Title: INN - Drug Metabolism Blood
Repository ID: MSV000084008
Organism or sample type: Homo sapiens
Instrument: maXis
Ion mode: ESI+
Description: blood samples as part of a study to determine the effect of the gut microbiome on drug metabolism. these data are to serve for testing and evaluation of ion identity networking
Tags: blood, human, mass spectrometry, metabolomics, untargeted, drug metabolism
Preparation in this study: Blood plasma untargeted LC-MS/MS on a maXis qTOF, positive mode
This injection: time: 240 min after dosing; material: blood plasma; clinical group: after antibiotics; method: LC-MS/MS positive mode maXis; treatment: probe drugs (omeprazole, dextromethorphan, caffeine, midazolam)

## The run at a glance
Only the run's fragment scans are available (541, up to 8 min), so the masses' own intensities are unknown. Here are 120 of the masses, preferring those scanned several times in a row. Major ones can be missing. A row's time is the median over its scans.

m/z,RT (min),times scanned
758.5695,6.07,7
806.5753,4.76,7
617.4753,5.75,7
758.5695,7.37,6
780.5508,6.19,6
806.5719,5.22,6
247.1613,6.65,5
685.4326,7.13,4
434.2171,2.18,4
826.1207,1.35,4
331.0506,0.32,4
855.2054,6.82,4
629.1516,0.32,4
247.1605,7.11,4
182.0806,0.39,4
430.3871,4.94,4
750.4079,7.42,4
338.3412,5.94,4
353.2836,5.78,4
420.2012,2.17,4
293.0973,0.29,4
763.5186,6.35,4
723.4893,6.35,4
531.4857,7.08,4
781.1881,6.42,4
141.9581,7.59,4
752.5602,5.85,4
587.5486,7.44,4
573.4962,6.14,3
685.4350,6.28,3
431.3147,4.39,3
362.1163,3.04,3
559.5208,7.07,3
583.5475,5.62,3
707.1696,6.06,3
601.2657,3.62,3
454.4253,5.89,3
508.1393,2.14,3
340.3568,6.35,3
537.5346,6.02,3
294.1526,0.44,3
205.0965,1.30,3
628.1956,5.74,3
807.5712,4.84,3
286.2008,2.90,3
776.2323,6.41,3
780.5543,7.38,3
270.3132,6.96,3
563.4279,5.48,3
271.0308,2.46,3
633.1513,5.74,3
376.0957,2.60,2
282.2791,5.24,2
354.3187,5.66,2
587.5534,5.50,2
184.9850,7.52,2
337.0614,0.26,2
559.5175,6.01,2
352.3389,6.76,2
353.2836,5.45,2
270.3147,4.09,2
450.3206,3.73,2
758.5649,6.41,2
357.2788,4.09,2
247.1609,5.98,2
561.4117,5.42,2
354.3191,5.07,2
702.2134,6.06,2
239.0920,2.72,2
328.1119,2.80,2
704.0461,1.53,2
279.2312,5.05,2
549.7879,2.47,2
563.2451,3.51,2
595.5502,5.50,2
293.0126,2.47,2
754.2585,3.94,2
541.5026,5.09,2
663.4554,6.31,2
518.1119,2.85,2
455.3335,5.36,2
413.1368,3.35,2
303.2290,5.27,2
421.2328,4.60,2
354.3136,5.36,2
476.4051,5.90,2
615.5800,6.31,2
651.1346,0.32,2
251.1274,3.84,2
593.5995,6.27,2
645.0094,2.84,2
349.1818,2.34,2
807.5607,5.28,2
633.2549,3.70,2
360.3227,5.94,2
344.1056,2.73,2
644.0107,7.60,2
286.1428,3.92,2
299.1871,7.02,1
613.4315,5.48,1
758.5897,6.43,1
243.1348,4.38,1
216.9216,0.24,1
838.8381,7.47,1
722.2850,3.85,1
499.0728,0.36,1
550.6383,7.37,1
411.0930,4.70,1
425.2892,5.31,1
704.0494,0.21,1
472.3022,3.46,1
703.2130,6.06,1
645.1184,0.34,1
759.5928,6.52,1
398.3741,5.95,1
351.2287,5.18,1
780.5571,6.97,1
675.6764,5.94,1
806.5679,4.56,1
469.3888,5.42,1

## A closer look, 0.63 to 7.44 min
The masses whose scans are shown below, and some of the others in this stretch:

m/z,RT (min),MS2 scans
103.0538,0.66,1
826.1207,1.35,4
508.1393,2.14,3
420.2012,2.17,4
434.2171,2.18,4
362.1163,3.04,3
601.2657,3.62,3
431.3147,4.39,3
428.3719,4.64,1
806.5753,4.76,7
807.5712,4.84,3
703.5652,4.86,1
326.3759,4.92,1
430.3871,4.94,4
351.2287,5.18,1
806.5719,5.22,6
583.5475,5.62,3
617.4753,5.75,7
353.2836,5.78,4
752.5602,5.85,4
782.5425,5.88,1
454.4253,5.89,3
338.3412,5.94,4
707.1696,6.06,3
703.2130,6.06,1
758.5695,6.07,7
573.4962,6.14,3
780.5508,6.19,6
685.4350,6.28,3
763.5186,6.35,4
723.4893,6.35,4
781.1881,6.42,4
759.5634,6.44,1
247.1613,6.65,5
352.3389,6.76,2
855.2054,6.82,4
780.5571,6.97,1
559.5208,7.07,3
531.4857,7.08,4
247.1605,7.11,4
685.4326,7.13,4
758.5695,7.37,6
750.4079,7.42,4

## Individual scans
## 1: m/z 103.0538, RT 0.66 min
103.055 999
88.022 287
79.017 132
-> Ion formula probably C8H7+. Possibly formed in the source.

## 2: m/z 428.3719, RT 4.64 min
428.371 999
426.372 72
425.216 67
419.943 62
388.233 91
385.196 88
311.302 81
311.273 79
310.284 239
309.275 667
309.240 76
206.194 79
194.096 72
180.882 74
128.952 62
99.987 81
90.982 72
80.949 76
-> The ion is C25H50NO4+. A better scan would help confirm this.

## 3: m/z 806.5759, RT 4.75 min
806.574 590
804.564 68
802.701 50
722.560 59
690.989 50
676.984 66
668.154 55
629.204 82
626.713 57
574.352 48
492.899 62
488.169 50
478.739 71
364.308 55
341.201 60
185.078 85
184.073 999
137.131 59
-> Ion C46H81NO8P+, likely [M+H]+ of C46H80NO8P; structure open. A better scan would help confirm this.
Peaks:
806.574 precursor
574.352 C29H53NO8P+
364.308 C19H42NO5+
184.073 C5H15NO4P+
137.131 C10H17+

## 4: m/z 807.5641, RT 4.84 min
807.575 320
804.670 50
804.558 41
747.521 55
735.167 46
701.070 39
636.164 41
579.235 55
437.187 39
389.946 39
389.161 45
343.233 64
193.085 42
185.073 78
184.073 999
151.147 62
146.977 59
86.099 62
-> Ion C45H80N2O8P+, likely [M+NH4]+ of C45H76NO8P; structure open.
Peaks:
193.085 C11H13O3+
184.073 C5H15NO4P+
151.147 C11H19+

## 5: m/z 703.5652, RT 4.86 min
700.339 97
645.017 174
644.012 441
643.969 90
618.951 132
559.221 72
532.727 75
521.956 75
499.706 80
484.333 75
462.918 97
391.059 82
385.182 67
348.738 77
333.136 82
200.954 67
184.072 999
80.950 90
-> A weak lead: SM 34:2;O2, C39H77N2O6P, [M+H]+. What was isolated is the M+2 isotope of that ion.

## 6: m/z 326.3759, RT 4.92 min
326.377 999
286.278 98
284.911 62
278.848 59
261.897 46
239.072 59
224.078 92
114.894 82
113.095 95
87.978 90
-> Ion formula probably C22H48N+. A better scan would help confirm this.

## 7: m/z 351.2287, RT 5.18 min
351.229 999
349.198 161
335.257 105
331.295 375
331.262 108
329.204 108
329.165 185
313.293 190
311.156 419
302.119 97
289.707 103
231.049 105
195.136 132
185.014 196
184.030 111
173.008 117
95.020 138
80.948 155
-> Ion formula probably C22H32NaO2+. Another ion of the same compound would help confirm this. Some main peaks are unassigned, so the spectrum may be mixed.

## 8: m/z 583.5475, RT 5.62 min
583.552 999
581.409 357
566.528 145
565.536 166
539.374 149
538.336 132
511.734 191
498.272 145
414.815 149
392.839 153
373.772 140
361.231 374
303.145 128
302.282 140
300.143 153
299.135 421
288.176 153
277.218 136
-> Mass differences fit H2O to 565.536.

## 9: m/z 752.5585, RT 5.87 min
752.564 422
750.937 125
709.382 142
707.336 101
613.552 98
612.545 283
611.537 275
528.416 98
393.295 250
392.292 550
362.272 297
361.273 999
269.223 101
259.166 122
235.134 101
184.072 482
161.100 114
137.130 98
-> Ion formula probably C43H79NO7P+.
Peaks:
752.564 precursor
612.545 C37H75NO3P+
611.537 C41H71O3+
528.416 C30H59NO4P+
362.272 C22H36NO3+
361.273 C23H37O3+
235.134 C14H19O3+
184.072 C5H15NO4P+

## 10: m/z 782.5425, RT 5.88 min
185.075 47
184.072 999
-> Ion formula probably C43H77NO9P+.
Peaks:
184.072 C5H15NO4P+

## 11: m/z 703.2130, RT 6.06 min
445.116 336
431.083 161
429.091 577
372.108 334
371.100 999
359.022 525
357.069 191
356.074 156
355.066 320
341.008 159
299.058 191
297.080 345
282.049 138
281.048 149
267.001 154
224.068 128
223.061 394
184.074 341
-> Tentative formulas, best first: C30H39O19+ 0.15.

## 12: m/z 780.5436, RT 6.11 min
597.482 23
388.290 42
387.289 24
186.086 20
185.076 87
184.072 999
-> Ion formula probably C42H80NNaO8P+. Likely class: Glycerophospholipids. Another ion of the same compound would help confirm this.

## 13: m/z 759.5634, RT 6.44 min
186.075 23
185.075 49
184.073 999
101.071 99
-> Tentative formulas, best first: C41H80N2O8P+ 0.11. Fragments with one fitting formula: 101.071 C4H9N2O+.

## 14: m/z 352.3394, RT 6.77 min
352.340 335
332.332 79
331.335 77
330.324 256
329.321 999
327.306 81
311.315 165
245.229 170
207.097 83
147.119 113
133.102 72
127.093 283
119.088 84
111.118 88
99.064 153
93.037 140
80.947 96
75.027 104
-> Fragments with one fitting formula: 111.118 C8H15+.

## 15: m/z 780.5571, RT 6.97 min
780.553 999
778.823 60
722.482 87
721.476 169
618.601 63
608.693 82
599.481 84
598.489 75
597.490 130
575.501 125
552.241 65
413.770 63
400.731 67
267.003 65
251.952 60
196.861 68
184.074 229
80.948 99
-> Ion formula probably C44H79NO8P+. A better scan would help confirm this.

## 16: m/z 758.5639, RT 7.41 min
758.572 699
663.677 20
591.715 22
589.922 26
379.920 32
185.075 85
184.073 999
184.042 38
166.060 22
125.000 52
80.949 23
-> Ion C42H81NO8P+, likely [M+H]+ of C42H80NO8P; structure open. A better scan would help confirm this.
Peaks:
758.572 precursor
184.073 C5H15NO4P+
125.000 C2H6O4P+

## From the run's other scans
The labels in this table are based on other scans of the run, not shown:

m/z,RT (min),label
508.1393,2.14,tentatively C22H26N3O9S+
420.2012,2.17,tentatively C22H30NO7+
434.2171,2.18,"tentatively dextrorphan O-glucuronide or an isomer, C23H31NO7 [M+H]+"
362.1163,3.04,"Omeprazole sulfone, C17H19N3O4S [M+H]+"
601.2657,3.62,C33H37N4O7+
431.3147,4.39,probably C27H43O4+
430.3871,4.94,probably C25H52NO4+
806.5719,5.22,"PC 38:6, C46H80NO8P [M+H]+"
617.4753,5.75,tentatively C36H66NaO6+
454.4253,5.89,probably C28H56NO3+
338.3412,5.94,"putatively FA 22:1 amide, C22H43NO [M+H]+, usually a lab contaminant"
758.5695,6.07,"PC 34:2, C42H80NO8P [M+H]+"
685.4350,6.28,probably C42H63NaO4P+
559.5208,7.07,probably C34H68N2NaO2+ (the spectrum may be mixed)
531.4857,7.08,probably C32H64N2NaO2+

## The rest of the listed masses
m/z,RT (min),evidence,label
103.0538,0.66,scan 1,tentatively C8H7+
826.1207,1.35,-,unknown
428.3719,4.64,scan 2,probably C25H50NO4+
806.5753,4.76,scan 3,probably C46H80NO8P [M+H]+
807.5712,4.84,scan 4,probably C45H76NO8P [M+NH4]+
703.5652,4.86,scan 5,perhaps an isotope peak of C39H78N2O6P+
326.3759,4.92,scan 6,tentatively C22H48N+
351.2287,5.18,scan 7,tentatively C22H32NaO2+ (the spectrum may be mixed)
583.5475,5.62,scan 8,unknown
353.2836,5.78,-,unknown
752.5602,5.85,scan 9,tentatively C43H79NO7P+
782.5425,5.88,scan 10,tentatively C43H77NO9P+
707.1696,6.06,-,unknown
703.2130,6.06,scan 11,unknown
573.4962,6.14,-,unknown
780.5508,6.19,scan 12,tentatively C42H80NNaO8P+
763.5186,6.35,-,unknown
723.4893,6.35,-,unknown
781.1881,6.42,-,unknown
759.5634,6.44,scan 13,unknown
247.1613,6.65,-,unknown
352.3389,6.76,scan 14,unknown
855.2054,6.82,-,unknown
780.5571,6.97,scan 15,tentatively C44H79NO8P+
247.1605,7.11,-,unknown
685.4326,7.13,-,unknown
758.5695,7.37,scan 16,probably C42H80NO8P [M+H]+
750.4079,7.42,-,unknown